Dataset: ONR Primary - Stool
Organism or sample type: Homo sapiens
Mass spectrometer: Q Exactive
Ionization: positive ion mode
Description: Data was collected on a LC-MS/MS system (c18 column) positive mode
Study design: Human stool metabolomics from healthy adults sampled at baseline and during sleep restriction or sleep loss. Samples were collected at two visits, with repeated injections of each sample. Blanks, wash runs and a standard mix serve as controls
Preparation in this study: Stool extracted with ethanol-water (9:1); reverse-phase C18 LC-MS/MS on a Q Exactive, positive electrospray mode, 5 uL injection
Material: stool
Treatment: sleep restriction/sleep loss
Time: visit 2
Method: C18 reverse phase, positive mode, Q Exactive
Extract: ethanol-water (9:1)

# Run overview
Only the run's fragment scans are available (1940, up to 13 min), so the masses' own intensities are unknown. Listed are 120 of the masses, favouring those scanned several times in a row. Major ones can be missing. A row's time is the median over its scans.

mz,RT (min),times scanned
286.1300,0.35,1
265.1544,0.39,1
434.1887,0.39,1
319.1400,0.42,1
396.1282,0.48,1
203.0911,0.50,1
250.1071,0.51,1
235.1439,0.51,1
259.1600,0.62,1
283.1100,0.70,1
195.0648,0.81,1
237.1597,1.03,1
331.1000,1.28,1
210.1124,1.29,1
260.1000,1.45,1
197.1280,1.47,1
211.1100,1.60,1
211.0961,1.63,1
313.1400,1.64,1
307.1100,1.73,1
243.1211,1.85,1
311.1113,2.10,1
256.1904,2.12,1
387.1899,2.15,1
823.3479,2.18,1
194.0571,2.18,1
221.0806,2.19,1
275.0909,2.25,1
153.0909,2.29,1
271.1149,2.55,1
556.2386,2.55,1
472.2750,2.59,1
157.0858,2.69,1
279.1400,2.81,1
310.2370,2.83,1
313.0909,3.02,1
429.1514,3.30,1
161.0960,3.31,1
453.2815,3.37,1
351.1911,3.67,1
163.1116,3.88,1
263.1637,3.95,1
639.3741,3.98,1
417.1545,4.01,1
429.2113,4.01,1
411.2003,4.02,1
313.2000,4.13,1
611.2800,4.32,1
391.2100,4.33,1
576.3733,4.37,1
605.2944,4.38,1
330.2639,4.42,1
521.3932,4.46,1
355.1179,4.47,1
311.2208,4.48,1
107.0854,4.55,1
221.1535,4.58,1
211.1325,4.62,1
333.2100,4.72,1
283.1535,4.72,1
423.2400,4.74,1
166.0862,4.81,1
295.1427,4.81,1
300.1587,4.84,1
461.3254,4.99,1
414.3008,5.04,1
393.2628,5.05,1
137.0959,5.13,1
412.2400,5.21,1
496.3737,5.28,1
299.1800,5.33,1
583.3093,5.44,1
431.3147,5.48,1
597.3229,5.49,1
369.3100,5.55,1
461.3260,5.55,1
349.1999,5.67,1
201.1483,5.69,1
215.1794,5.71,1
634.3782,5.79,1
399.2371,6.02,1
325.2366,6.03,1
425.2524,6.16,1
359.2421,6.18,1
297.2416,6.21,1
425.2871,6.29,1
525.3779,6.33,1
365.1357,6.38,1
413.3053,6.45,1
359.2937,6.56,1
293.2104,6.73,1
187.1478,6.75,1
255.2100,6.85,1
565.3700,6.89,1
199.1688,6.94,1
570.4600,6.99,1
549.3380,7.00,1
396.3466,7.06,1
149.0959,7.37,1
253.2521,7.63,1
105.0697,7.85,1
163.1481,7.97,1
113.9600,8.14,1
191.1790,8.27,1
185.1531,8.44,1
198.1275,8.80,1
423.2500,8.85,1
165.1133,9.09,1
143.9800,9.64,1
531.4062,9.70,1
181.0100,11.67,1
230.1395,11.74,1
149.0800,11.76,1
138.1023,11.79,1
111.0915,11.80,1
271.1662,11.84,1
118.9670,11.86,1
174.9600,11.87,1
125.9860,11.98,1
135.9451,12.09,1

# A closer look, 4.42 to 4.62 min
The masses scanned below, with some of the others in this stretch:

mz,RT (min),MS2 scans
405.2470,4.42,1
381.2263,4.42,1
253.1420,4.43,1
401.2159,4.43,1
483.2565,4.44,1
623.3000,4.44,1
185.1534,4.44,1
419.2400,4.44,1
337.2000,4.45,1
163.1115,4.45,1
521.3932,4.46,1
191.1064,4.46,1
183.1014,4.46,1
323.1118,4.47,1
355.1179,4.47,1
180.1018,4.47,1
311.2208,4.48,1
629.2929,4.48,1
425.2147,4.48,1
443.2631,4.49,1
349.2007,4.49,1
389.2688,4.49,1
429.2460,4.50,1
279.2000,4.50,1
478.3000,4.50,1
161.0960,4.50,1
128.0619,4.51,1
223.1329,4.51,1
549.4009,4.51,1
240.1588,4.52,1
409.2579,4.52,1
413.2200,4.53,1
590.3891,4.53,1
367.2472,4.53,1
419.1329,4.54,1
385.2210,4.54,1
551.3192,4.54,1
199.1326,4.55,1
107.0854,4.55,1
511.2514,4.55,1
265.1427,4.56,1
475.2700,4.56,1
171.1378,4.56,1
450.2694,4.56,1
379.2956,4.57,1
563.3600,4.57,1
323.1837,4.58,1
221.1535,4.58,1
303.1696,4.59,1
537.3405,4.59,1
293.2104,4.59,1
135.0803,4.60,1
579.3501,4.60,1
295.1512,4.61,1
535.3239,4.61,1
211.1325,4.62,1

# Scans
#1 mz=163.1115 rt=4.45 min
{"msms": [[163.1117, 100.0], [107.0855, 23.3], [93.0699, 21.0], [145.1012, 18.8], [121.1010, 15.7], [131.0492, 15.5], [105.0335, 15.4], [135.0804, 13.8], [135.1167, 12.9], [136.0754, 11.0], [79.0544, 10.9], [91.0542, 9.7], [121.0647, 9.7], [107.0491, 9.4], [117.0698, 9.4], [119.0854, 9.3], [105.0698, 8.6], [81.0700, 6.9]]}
Ion formula C11H15O+; adduct and structure open. Confidence 1.00.
Assigned peaks: 79.0544 = C6H7+ loss of C5H8O; 81.0700 = C6H9+ loss of C5H6O; 91.0542 = C7H7+ loss of C4H8O; 93.0699 = C7H9+ loss of C4H6O; 105.0335 = C7H5O+ loss of C4H10; 105.0698 = C8H9+ loss of C3H6O; 107.0491 = C7H7O+ loss of C4H8; 107.0855 = C8H11+ loss of C3H4O; 117.0698 = C9H9+ loss of C2H6O; 119.0854 = C9H11+ loss of C2H4O; 121.0647 = C8H9O+ loss of C3H6; 135.0804 = C9H11O+ loss of C2H4; 135.1167 = C10H15+ loss of CO; 145.1012 = C11H13+ loss of H2O; 163.1117 = C11H15O+ (precursor)

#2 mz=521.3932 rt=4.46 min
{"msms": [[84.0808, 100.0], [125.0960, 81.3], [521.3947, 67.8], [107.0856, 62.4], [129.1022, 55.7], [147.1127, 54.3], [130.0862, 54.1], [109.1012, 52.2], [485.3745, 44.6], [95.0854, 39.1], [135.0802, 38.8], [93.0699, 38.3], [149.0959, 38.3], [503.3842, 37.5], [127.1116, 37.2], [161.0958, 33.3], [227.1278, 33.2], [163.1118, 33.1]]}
Likely Lys-CDCA, CC(CCC(=O)NC(CCCCN)C(=O)O)C1CCC2C3C(O)CC4CC(O)CCC4(C)C3CCC12C or a close isomer (C30H52N2O5, [M+H]+). Confidence 0.82.
Assigned peaks: 84.0808 = C5H10N+; 93.0699 = C7H9+; 95.0854 = C7H11+; 107.0856 = C8H11+; 109.1012 = C8H13+; 125.0960 = C8H13O+; 127.1116 = C8H15O+; 129.1022 = C6H13N2O+; 130.0862 = C6H12NO2+; 135.0802 = C9H11O+; 147.1127 = C6H15N2O2+; 149.0959 = C10H13O+; 161.0958 = C11H13O+; 163.1118 = C11H15O+; 227.1278 = C12H19O4+; 485.3745 = C30H49N2O3+ loss of 2 H2O; 503.3842 = C30H51N2O4+ loss of H2O; 521.3947 = C30H53N2O5+ (precursor)

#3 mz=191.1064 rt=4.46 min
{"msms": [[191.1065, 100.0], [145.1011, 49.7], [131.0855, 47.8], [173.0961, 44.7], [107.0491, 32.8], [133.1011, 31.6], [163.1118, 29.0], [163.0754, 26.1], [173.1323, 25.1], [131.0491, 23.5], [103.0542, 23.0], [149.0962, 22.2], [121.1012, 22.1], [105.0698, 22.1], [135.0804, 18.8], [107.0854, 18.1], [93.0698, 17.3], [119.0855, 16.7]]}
Ion formula C12H15O2+; adduct and structure open. Confidence 1.00.
Assigned peaks: 93.0698 = C7H9+ loss of C5H6O2; 103.0542 = C8H7+ loss of C4H8O2; 105.0698 = C8H9+ loss of C4H6O2; 107.0491 = C7H7O+ loss of C5H8O; 107.0854 = C8H11+ loss of C4H4O2; 119.0855 = C9H11+ loss of C3H4O2; 131.0491 = C9H7O+ loss of C3H8O; 131.0855 = C10H11+ loss of C2H4O2; 133.1011 = C10H13+ loss of C2H2O2; 135.0804 = C9H11O+ loss of C3H4O; 145.1011 = C11H13+ loss of CH2O2; 149.0962 = C10H13O+ loss of C2H2O; 163.0754 = C10H11O2+ loss of C2H4; 163.1118 = C11H15O+ loss of CO; 173.0961 = C12H13O+ loss of H2O; 191.1065 = C12H15O2+ (precursor)

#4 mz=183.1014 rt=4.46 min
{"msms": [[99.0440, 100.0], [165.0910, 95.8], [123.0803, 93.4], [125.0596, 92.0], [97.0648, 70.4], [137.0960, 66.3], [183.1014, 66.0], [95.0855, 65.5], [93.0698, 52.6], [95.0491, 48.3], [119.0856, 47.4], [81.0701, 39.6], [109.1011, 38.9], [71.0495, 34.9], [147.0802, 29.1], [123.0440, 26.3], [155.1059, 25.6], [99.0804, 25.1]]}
Ion formula C10H15O3+; adduct and structure open. Confidence 1.00.
Assigned peaks: 71.0495 = C4H7O+; 81.0701 = C6H9+; 93.0698 = C7H9+ loss of C3H6O3; 95.0491 = C6H7O+ loss of C4H8O2; 95.0855 = C7H11+ loss of C3H4O3; 97.0648 = C6H9O+ loss of C4H6O2; 99.0440 = C5H7O2+ loss of C5H8O; 99.0804 = C6H11O+ loss of C4H4O2; 109.1011 = C8H13+ loss of C2H2O3; 119.0856 = C9H11+ loss of CH2O2 + H2O; 123.0440 = C7H7O2+ loss of C3H8O; 123.0803 = C8H11O+ loss of C2H4O2; 125.0596 = C7H9O2+ loss of C3H6O; 137.0960 = C9H13O+ loss of CH2O2; 147.0802 = C10H11O+ loss of 2 H2O; 155.1059 = C9H15O2+ loss of CO; 165.0910 = C10H13O2+ loss of H2O; 183.1014 = C10H15O3+ (precursor)

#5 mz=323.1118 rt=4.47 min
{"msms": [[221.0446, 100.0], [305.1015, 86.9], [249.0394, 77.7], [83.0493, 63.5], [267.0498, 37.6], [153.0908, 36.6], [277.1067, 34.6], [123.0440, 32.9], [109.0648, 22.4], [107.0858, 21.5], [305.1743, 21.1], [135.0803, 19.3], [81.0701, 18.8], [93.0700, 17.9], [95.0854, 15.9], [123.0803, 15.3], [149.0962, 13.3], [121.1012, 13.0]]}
Ion formula C16H19O7+; adduct and structure open. Confidence 0.93.
Assigned peaks: 81.0701 = C6H9+; 83.0493 = C5H7O+; 93.0700 = C7H9+; 95.0854 = C7H11+; 107.0858 = C8H11+; 109.0648 = C7H9O+; 123.0440 = C7H7O2+; 123.0803 = C8H11O+; 135.0803 = C9H11O+; 149.0962 = C10H13O+; 153.0908 = C9H13O2+; 221.0446 = C11H9O5+; 249.0394 = C12H9O6+ loss of C4H10O; 267.0498 = C12H11O7+ loss of C4H8; 277.1067 = C15H17O5+ loss of CH2O2; 305.1015 = C16H17O6+ loss of H2O

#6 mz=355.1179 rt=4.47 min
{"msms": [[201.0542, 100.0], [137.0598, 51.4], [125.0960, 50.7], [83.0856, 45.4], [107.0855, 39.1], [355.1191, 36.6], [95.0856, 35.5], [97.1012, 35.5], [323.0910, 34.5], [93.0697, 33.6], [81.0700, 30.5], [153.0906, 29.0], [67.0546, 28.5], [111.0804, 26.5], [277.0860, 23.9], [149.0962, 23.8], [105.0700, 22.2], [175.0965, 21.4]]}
Best ion formula, uncertain: C20H19O6+. A better scan would help confirm this. Confidence 0.61.
Assigned peaks: 67.0546 = C5H7+; 81.0700 = C6H9+; 83.0856 = C6H11+; 93.0697 = C7H9+; 95.0856 = C7H11+; 105.0700 = C8H9+; 107.0855 = C8H11+; 111.0804 = C7H11O+; 125.0960 = C8H13O+; 137.0598 = C8H9O2+; 149.0962 = C10H13O+; 153.0906 = C9H13O2+; 201.0542 = C12H9O3+; 277.0860 = C18H13O3+ loss of C2H6O3; 323.0910 = C19H15O5+ loss of CH4O; 355.1191 = C20H19O6+ (precursor)

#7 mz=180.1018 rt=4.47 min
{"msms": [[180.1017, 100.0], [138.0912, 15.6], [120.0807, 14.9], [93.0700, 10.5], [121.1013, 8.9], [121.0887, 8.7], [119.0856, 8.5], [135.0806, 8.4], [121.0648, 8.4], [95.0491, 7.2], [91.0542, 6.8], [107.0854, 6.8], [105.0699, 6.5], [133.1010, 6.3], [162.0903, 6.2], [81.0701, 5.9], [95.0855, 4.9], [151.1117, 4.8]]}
Ion formula C10H14NO2+; adduct and structure open. Confidence 0.96.
Assigned peaks: 81.0701 = C6H9+ loss of C4H5NO2; 91.0542 = C7H7+ loss of C3H7NO2; 93.0700 = C7H9+ loss of C3H5NO2; 95.0491 = C6H7O+ loss of C4H7NO; 95.0855 = C7H11+ loss of C3H3NO2; 105.0699 = C8H9+ loss of C2H5NO2; 107.0854 = C8H11+ loss of C2H3NO2; 119.0856 = C9H11+ loss of CH3NO2; 120.0807 = C8H10N+ loss of C2H4O2; 121.0648 = C8H9O+ loss of C2H5NO; 135.0806 = C9H11O+ loss of CH3NO; 138.0912 = C8H12NO+ loss of C2H2O; 180.1017 = C10H14NO2+ (precursor)

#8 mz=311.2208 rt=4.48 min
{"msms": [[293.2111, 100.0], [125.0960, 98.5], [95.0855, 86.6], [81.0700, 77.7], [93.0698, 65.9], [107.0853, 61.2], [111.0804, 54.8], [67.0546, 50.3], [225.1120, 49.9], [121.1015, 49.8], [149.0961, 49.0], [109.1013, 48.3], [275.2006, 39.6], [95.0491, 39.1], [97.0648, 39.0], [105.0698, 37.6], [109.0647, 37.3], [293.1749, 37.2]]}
Ion formula C18H31O4+; adduct and structure open. Confidence 1.00.
Assigned peaks: 67.0546 = C5H7+; 81.0700 = C6H9+; 93.0698 = C7H9+; 95.0491 = C6H7O+; 95.0855 = C7H11+; 97.0648 = C6H9O+; 105.0698 = C8H9+; 107.0853 = C8H11+; 109.0647 = C7H9O+; 109.1013 = C8H13+; 111.0804 = C7H11O+; 125.0960 = C8H13O+; 149.0961 = C10H13O+; 225.1120 = C12H17O4+ loss of C6H14; 275.2006 = C18H27O2+ loss of 2 H2O; 293.2111 = C18H29O3+ loss of H2O

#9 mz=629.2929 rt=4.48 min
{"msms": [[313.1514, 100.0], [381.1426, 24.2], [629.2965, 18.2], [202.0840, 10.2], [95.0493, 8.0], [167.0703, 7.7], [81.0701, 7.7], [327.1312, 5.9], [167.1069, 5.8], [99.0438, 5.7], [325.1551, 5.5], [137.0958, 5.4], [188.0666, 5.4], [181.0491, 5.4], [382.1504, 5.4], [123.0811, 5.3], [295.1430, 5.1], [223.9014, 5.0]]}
Ion C33H42N4NaO7+, likely [M+Na]+ of C33H42N4O7; structure open. A better scan would help confirm this. Confidence 0.81.
Assigned peaks: 81.0701 = C6H9+; 95.0493 = C6H7O+; 99.0438 = C5H7O2+; 123.0811 = C8H11O+; 137.0958 = C9H13O+; 167.0703 = C9H11O3+; 167.1069 = C10H15O2+; 188.0666 = C6H10N3O4+; 202.0840 = C10H13NNaO2+; 295.1430 = C18H19N2O2+; 327.1312 = C16H20N2NaO4+; 381.1426 = C19H22N2NaO5+; 629.2965 = C33H42N4NaO7+ (precursor)

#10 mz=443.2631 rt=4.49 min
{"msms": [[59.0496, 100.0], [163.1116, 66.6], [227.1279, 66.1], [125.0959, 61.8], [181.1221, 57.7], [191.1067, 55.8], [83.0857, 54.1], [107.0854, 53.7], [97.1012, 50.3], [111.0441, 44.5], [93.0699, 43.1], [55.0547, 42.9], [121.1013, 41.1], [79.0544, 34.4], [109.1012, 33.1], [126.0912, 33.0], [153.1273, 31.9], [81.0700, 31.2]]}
Fragments with one fitting formula: 163.1116 C11H15O+, 153.1273 C10H17O+, 126.0912 C7H12NO+, 125.0959 C8H13O+, 111.0441 C6H7O2+, 109.1012 C8H13+, 107.0854 C8H11+, 97.1012 C7H13+, 93.0699 C7H9+, 83.0857 C6H11+, 81.0700 C6H9+, 79.0544 C6H7+, 59.0496 C3H7O+, 55.0547 C4H7+.

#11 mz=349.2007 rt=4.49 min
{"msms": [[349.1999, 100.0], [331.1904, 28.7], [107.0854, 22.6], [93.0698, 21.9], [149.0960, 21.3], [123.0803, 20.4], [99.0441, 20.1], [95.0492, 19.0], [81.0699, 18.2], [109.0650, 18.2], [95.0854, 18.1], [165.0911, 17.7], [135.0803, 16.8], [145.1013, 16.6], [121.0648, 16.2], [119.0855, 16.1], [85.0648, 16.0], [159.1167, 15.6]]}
Ion formula C20H29O5+; adduct and structure open. A better scan would help confirm this. Confidence 0.95.
Assigned peaks: 81.0699 = C6H9+; 85.0648 = C5H9O+; 93.0698 = C7H9+; 95.0492 = C6H7O+; 95.0854 = C7H11+; 99.0441 = C5H7O2+; 107.0854 = C8H11+; 109.0650 = C7H9O+; 119.0855 = C9H11+; 121.0648 = C8H9O+; 123.0803 = C8H11O+; 135.0803 = C9H11O+; 145.1013 = C11H13+; 149.0960 = C10H13O+; 159.1167 = C12H15+; 165.0911 = C10H13O2+; 331.1904 = C20H27O4+ loss of H2O; 349.1999 = C20H29O5+ (precursor)

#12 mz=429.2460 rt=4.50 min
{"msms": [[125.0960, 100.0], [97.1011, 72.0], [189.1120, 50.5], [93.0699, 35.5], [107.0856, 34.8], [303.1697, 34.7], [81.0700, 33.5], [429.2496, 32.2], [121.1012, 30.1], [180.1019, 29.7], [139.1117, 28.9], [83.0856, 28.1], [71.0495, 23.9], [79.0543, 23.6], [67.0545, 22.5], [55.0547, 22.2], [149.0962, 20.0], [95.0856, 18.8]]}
Ion C22H37O8+, likely [M+H]+ of C22H36O8; structure open. Confidence 0.79.
Assigned peaks: 55.0547 = C4H7+; 67.0545 = C5H7+; 71.0495 = C4H7O+; 79.0543 = C6H7+; 81.0700 = C6H9+; 83.0856 = C6H11+; 93.0699 = C7H9+; 95.0856 = C7H11+; 97.1011 = C7H13+; 107.0856 = C8H11+; 125.0960 = C8H13O+; 139.1117 = C9H15O+; 149.0962 = C10H13O+; 189.1120 = C9H17O4+; 429.2496 = C22H37O8+ (precursor)

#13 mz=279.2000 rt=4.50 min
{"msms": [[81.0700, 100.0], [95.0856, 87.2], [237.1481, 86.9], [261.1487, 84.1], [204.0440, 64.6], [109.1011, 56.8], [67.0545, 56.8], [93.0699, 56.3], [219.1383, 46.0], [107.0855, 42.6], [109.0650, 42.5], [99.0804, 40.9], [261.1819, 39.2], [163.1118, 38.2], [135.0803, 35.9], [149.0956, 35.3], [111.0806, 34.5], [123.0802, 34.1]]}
Fragments with one fitting formula: 67.0545 C5H7+.

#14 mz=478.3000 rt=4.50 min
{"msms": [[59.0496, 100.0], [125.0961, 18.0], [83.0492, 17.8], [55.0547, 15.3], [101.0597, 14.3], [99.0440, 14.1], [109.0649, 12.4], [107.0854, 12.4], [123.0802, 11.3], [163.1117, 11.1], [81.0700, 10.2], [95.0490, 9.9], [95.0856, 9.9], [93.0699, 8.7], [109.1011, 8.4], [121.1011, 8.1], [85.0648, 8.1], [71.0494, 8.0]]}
Ion C23H44NO9+, likely [M+NH4]+ of C23H40O9; structure open. Confidence 0.84.
Assigned peaks: 55.0547 = C4H7+; 59.0496 = C3H7O+; 71.0494 = C4H7O+; 81.0700 = C6H9+; 83.0492 = C5H7O+; 85.0648 = C5H9O+; 93.0699 = C7H9+; 95.0490 = C6H7O+; 95.0856 = C7H11+; 99.0440 = C5H7O2+; 101.0597 = C5H9O2+; 107.0854 = C8H11+; 109.0649 = C7H9O+; 109.1011 = C8H13+; 123.0802 = C8H11O+; 125.0961 = C8H13O+; 163.1117 = C11H15O+

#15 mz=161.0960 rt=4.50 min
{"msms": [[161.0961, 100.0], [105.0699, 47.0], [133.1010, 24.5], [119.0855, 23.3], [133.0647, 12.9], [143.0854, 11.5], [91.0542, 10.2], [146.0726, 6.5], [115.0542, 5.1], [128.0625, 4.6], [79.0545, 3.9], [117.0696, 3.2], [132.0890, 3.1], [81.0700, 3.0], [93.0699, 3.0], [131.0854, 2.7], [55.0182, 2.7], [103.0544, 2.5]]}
Ion formula C11H13O+; adduct and structure open. Possibly formed in the source. Confidence 0.99.
Assigned peaks: 55.0182 = C3H3O+; 79.0545 = C6H7+ loss of C5H6O; 81.0700 = C6H9+ loss of C5H4O; 91.0542 = C7H7+ loss of C4H6O; 93.0699 = C7H9+ loss of C4H4O; 103.0544 = C8H7+ loss of C3H6O; 105.0699 = C8H9+ loss of C3H4O; 115.0542 = C9H7+ loss of C2H6O; 117.0696 = C9H9+ loss of C2H4O; 119.0855 = C9H11+ loss of C2H2O; 131.0854 = C10H11+ loss of CH2O; 133.0647 = C9H9O+ loss of C2H4; 133.1010 = C10H13+ loss of CO; 143.0854 = C11H11+ loss of H2O; 146.0726 = C10H10O+•; 161.0961 = C11H13O+ (precursor)

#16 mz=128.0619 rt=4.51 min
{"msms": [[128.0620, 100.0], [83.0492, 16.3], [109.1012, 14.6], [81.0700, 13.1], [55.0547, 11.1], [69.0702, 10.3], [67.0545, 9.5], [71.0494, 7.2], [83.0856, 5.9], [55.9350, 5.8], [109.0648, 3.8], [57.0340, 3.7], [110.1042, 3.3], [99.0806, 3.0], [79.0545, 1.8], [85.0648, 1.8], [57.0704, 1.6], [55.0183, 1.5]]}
Likely inorganic or metal-containing ion. A better scan would help confirm this. Confidence 0.78.

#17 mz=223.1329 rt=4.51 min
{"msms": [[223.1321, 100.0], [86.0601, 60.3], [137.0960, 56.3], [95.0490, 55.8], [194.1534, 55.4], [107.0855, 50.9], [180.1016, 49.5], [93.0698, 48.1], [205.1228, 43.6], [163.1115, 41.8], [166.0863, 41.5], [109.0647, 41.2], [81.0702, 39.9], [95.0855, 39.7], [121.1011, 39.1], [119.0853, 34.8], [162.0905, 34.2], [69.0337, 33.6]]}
Ion C13H19O3+, likely [M+H]+ of C13H18O3; structure open. Confidence 0.84.
Assigned peaks: 69.0337 = C4H5O+; 81.0702 = C6H9+; 93.0698 = C7H9+; 95.0490 = C6H7O+; 95.0855 = C7H11+; 107.0855 = C8H11+; 109.0647 = C7H9O+; 119.0853 = C9H11+; 137.0960 = C9H13O+ loss of C4H6O2; 163.1115 = C11H15O+ loss of C2H4O2; 205.1228 = C13H17O2+ loss of H2O; 223.1321 = C13H19O3+ (precursor)

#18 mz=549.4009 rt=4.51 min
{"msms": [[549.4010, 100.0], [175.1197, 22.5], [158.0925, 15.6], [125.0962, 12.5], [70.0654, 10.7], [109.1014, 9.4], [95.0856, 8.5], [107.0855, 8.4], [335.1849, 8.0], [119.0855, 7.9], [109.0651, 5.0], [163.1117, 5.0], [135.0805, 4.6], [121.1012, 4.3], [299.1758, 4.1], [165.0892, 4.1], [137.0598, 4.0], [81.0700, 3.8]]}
Best ion formula, uncertain: C30H53N4O5+. Confidence 0.59.
Assigned peaks: 70.0654 = C4H8N+; 81.0700 = C6H9+; 95.0856 = C7H11+; 107.0855 = C8H11+; 109.0651 = C7H9O+; 109.1014 = C8H13+; 119.0855 = C9H11+; 125.0962 = C8H13O+; 135.0805 = C9H11O+; 137.0598 = C8H9O2+; 158.0925 = C6H12N3O2+; 163.1117 = C11H15O+; 165.0892 = C8H11N3O+•; 175.1197 = C6H15N4O2+; 299.1758 = C18H23N2O2+; 335.1849 = C19H27O5+; 549.4010 = C30H53N4O5+ (precursor)

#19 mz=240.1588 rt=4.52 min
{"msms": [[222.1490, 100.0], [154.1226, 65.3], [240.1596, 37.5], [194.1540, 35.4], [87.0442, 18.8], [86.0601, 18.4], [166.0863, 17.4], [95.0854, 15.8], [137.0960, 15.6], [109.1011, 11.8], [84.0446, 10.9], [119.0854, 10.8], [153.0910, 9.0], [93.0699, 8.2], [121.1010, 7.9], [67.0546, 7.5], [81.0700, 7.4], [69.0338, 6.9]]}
Appears at about the same time as scan 17, and together they fit one molecule, C13H18O3, as [M+H]+ there and [M+NH4]+ here. That would make the ion C13H22NO3+.
Assigned peaks: 67.0546 = C5H7+; 69.0338 = C4H5O+; 81.0700 = C6H9+; 84.0446 = C4H6NO+; 86.0601 = C4H8NO+; 87.0442 = C4H7O2+; 93.0699 = C7H9+; 95.0854 = C7H11+; 109.1011 = C8H13+; 119.0854 = C9H11+; 137.0960 = C9H13O+; 153.0910 = C9H13O2+ loss of C4H9NO; 154.1226 = C9H16NO+ loss of C4H6O2; 166.0863 = C9H12NO2+ loss of C4H10O; 194.1540 = C12H20NO+ loss of CH2O2; 222.1490 = C13H20NO2+ loss of H2O; 240.1596 = C13H22NO3+ (precursor)

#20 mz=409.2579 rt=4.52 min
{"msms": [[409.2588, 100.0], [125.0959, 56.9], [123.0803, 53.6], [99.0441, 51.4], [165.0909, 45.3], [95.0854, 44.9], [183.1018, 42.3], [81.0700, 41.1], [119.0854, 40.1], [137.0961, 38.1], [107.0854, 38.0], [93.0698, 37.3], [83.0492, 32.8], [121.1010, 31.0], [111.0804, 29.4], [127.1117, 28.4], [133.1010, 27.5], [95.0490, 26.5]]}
Best ion formula, uncertain: C23H37O6+. This spectrum alone may not be enough to confirm it. Confidence 0.60.
Assigned peaks: 81.0700 = C6H9+; 83.0492 = C5H7O+; 93.0698 = C7H9+; 95.0490 = C6H7O+; 95.0854 = C7H11+; 99.0441 = C5H7O2+; 107.0854 = C8H11+; 111.0804 = C7H11O+; 119.0854 = C9H11+; 123.0803 = C8H11O+; 125.0959 = C8H13O+; 127.1117 = C8H15O+; 133.1010 = C10H13+; 137.0961 = C9H13O+; 165.0909 = C10H13O2+; 183.1018 = C10H15O3+; 409.2588 = C23H37O6+ (precursor)

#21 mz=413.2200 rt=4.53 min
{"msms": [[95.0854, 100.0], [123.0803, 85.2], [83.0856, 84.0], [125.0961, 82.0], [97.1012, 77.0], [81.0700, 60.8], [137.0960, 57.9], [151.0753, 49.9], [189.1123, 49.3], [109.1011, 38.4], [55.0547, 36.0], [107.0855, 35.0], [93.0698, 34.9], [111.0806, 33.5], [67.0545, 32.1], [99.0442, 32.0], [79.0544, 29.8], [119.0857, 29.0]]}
Formula candidates: C18H37O8S+, score 0.12. Fragments with one fitting formula: 137.0960 C9H13O+, 125.0961 C8H13O+, 123.0803 C8H11O+, 119.0857 C9H11+, 111.0806 C7H11O+, 109.1011 C8H13+, 107.0855 C8H11+, 99.0442 C5H7O2+, 97.1012 C7H13+, 95.0854 C7H11+, 93.0698 C7H9+, 83.0856 C6H11+, 81.0700 C6H9+, 79.0544 C6H7+, 67.0545 C5H7+, 55.0547 C4H7+.

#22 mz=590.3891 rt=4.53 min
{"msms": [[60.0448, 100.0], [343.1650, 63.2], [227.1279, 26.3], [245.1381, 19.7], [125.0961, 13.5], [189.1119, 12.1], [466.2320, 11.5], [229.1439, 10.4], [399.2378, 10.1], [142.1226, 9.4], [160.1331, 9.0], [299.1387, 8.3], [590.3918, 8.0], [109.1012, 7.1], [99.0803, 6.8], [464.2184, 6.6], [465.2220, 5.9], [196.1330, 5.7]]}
Fragments with one fitting formula: 160.1331 C8H18NO2+, 142.1226 C8H16NO+, 125.0961 C8H13O+, 109.1012 C8H13+, 99.0803 C6H11O+, 60.0448 C2H6NO+.

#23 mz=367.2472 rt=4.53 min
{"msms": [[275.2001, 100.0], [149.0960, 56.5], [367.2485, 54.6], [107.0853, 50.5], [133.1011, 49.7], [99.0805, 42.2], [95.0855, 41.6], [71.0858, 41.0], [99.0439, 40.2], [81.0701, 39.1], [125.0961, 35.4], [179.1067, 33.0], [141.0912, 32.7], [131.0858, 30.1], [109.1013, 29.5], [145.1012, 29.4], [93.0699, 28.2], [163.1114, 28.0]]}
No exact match. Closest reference: FA 18:2;O3 ([M+H-H2O]+ 311.2217), shifted by +56.0262 (+C3H4O). That gives C21H35O5+. The formula is firmer than the structure.
Assigned peaks: 81.0701 = C6H9+; 93.0699 = C7H9+; 95.0855 = C7H11+; 107.0853 = C8H11+; 109.1013 = C8H13+; 125.0961 = C8H13O+; 131.0858 = C10H11+; 133.1011 = C10H13+; 145.1012 = C11H13+; 149.0960 = C10H13O+; 163.1114 = C11H15O+; 179.1067 = C11H15O2+; 275.2001 = C18H27O2+ loss of C3H8O3; 367.2485 = C21H35O5+ (precursor)

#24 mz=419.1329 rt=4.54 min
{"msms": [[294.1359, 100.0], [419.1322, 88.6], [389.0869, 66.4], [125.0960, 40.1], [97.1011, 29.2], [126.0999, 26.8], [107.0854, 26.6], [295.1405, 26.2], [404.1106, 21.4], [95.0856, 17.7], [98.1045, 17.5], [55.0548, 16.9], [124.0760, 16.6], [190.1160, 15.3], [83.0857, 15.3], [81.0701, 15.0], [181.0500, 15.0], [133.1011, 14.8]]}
Best ion formula, uncertain: C21H23O9+. Confidence 0.68.
Candidates for C21H22O9 [M+H]+, with the chance of each: Natsudaidain, COc1ccc(-c2oc3c(OC)c(OC)c(OC)c(OC)c3c(=O)c2O)cc1OC 20%; Gardenin A, COc1cc(-c2cc(=O)c3c(O)c(OC)c(OC)c(OC)c3o2)cc(OC)c1OC 4%; other 76%
Assigned peaks: 55.0548 = C4H7+; 81.0701 = C6H9+; 83.0857 = C6H11+; 95.0856 = C7H11+; 97.1011 = C7H13+; 107.0854 = C8H11+; 125.0960 = C8H13O+; 133.1011 = C10H13+; 181.0500 = C9H9O4+; 389.0869 = C19H17O9+ loss of C2H6; 404.1106 = C20H20O9+•; 419.1322 = C21H23O9+ (precursor)

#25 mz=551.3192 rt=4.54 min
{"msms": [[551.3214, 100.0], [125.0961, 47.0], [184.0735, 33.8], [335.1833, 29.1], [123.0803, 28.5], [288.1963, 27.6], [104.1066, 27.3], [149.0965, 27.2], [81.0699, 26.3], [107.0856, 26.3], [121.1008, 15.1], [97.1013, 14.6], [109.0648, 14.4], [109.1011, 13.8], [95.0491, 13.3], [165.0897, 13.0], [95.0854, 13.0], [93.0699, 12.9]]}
Fragments with one fitting formula: 149.0965 C10H13O+, 125.0961 C8H13O+, 123.0803 C8H11O+, 109.1011 C8H13+, 109.0648 C7H9O+, 107.0856 C8H11+, 104.1066 C5H14NO+, 97.1013 C7H13+, 95.0854 C7H11+, 95.0491 C6H7O+, 93.0699 C7H9+, 81.0699 C6H9+. Often a marker: 104.1066 (choline); isomers are possible.

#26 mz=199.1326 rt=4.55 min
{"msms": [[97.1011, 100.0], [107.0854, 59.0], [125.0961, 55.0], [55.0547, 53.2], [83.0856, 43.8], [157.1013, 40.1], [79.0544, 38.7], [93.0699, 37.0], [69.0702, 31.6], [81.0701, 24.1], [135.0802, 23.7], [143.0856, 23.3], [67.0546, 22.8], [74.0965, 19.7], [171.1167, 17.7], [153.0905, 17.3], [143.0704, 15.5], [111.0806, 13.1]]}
Ion formula C11H19O3+; adduct and structure open. Confidence 0.99.
Assigned peaks: 55.0547 = C4H7+; 67.0546 = C5H7+; 69.0702 = C5H9+; 79.0544 = C6H7+; 81.0701 = C6H9+; 83.0856 = C6H11+; 93.0699 = C7H9+; 97.1011 = C7H13+; 107.0854 = C8H11+ loss of C3H8O3; 111.0806 = C7H11O+ loss of C4H8O2; 125.0961 = C8H13O+ loss of C3H6O2; 135.0802 = C9H11O+; 143.0704 = C7H11O3+ loss of C4H8; 153.0905 = C9H13O2+ loss of C2H6O

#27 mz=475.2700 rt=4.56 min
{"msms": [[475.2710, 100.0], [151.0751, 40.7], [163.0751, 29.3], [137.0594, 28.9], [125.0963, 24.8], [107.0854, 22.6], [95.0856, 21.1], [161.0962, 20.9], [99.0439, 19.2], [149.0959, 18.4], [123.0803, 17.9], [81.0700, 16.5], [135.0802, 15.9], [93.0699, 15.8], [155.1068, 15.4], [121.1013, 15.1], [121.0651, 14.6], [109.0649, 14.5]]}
Formula candidates: C27H39O7+, score 0.24; C28H35N4O3+, score 0.14. Fragments with one fitting formula: 155.1068 C9H15O2+, 149.0959 C10H13O+, 135.0802 C9H11O+, 125.0963 C8H13O+, 123.0803 C8H11O+, 121.0651 C8H9O+, 109.0649 C7H9O+, 107.0854 C8H11+, 99.0439 C5H7O2+, 95.0856 C7H11+, 93.0699 C7H9+, 81.0700 C6H9+.

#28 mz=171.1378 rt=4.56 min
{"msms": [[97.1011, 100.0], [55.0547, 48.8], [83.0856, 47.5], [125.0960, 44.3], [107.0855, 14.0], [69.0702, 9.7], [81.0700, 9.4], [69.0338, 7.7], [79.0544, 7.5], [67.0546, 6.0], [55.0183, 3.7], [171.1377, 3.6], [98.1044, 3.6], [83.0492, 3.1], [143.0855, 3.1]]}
Tentatively the lipid FA 8:1 ethyl ester (C10H18O2, [M+H]+). Confidence 0.68.
Assigned peaks: 55.0547 = C4H7+; 67.0546 = C5H7+; 69.0338 = C4H5O+; 69.0702 = C5H9+; 79.0544 = C6H7+; 81.0700 = C6H9+ loss of C4H10O2; 83.0856 = C6H11+ loss of C4H8O2; 97.1011 = C7H13+ loss of C3H6O2; 107.0855 = C8H11+; 125.0960 = C8H13O+ loss of C2H6O; 171.1377 = C10H19O2+ (precursor)

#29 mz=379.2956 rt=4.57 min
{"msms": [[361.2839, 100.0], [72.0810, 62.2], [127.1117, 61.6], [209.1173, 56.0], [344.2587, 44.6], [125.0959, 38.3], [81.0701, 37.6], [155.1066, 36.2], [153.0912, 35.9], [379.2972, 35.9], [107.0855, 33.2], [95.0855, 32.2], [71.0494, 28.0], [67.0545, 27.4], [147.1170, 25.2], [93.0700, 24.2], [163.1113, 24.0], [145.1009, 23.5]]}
Best ion formula, uncertain: C22H39N2O3+. A better scan would help confirm this. Confidence 0.79.
Assigned peaks: 67.0545 = C5H7+; 71.0494 = C4H7O+; 72.0810 = C4H10N+; 81.0701 = C6H9+; 93.0700 = C7H9+; 95.0855 = C7H11+; 107.0855 = C8H11+; 125.0959 = C8H13O+; 127.1117 = C8H15O+; 145.1009 = C11H13+; 147.1170 = C11H15+; 153.0912 = C9H13O2+; 155.1066 = C9H15O2+; 163.1113 = C11H15O+; 209.1173 = C12H17O3+; 344.2587 = C22H34NO2+ loss of H2O + NH3; 361.2839 = C22H37N2O2+ loss of H2O; 379.2972 = C22H39N2O3+ (precursor)

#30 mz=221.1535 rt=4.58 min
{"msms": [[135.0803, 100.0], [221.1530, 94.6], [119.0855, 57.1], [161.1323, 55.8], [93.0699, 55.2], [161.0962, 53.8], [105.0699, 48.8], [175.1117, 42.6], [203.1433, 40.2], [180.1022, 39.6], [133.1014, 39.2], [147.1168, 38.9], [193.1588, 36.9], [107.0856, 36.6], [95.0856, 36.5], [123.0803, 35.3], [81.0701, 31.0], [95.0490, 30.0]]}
Ion formula C14H21O2+; adduct and structure open. Confidence 1.00.
Assigned peaks: 81.0701 = C6H9+; 93.0699 = C7H9+; 95.0490 = C6H7O+; 95.0856 = C7H11+; 105.0699 = C8H9+; 107.0856 = C8H11+; 119.0855 = C9H11+; 123.0803 = C8H11O+ loss of C6H10O; 133.1014 = C10H13+ loss of C4H8O2; 135.0803 = C9H11O+ loss of C5H10O; 147.1168 = C11H15+ loss of C3H6O2; 161.0962 = C11H13O+ loss of C3H8O; 161.1323 = C12H17+ loss of C2H4O2; 175.1117 = C12H15O+ loss of C2H6O; 193.1588 = C13H21O+ loss of CO; 203.1433 = C14H19O+ loss of H2O; 221.1530 = C14H21O2+ (precursor)

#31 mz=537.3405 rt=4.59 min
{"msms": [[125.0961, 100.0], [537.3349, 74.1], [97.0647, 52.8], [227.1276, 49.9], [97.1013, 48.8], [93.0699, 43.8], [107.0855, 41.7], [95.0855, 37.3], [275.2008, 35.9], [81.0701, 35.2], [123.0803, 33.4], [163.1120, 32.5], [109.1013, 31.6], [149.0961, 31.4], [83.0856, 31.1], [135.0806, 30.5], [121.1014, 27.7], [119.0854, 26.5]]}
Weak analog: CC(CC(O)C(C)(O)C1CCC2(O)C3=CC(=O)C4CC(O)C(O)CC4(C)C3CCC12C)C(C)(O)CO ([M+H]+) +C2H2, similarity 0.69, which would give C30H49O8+. Formula candidates: C30H49O8+, score 0.74. If C30H49O8+: assigned ions: 275.2008 C18H27O2+, 227.1276 C12H19O4+, 163.1120 C11H15O+, 149.0961 C10H13O+, 135.0806 C9H11O+, 125.0961 C8H13O+, 123.0803 C8H11O+, 119.0854 C9H11+, 109.1013 C8H13+, 107.0855 C8H11+, 97.1013 C7H13+, 97.0647 C6H9O+, 95.0855 C7H11+, 93.0699 C7H9+, 83.0856 C6H11+, 81.0701 C6H9+.

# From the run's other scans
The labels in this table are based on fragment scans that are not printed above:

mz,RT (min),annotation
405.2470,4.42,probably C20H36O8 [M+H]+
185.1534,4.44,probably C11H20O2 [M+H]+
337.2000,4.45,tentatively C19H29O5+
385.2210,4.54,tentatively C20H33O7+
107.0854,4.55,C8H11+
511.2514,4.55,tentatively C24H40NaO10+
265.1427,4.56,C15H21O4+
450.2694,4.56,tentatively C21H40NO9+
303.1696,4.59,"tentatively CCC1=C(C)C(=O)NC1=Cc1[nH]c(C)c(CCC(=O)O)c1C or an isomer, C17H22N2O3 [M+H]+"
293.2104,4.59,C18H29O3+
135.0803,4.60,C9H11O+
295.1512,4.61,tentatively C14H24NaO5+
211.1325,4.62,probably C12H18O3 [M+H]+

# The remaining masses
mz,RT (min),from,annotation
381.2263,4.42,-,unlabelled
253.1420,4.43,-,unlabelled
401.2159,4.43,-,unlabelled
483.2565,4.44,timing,probably [M+Na]+ of the molecule that gives 478.3000 (C23H40O9)
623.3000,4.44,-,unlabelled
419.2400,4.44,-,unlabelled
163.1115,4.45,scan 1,C11H15O+
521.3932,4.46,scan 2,"likely Lys-CDCA or an isomer, C30H52N2O5 [M+H]+"
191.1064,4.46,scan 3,C12H15O2+
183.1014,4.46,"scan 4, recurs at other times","C10H15O3+ (perhaps background, or a peak's tail)"
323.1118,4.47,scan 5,C16H19O7+
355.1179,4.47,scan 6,tentatively C20H19O6+
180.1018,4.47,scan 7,C10H14NO2+
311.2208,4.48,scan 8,C18H31O4+
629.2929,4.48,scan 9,probably C33H42N4O7 [M+Na]+
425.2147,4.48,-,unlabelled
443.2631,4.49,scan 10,unlabelled
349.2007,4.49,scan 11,probably C20H29O5+
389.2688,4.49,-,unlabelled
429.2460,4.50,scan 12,probably C22H36O8 [M+H]+
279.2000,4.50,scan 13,unlabelled
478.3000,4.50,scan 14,probably C23H40O9 [M+NH4]+
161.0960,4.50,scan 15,C11H13O+
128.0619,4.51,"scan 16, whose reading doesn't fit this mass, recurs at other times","unlabelled (perhaps background, or a peak's tail)"
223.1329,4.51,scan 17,probably C13H18O3 [M+H]+
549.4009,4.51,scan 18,tentatively C30H53N4O5+
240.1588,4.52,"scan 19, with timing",probably [M+NH4]+ of the molecule that gives 223.1329 (C13H18O3)
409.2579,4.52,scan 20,tentatively C23H37O6+
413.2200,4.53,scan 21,unlabelled
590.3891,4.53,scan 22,unlabelled
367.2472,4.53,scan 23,C21H35O5+
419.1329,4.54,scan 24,tentatively C21H23O9+
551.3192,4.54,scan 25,unlabelled
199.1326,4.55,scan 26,C11H19O3+
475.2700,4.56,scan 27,unlabelled
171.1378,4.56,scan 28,"tentatively FA 8:1 ethyl ester, C10H18O2 [M+H]+"
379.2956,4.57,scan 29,tentatively C22H39N2O3+
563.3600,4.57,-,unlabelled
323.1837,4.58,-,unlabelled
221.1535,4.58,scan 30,C14H21O2+
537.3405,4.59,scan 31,unlabelled
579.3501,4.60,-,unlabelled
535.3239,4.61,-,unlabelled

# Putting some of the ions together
- At 4.50 min, 2 masses probably come from one molecule, C23H40O9: 478.3000 [M+NH4]+ and 483.2565 [M+Na]+.
- At 4.51 min, 2 masses probably come from one molecule, C13H18O3: 223.1329 [M+H]+ and 240.1588 [M+NH4]+.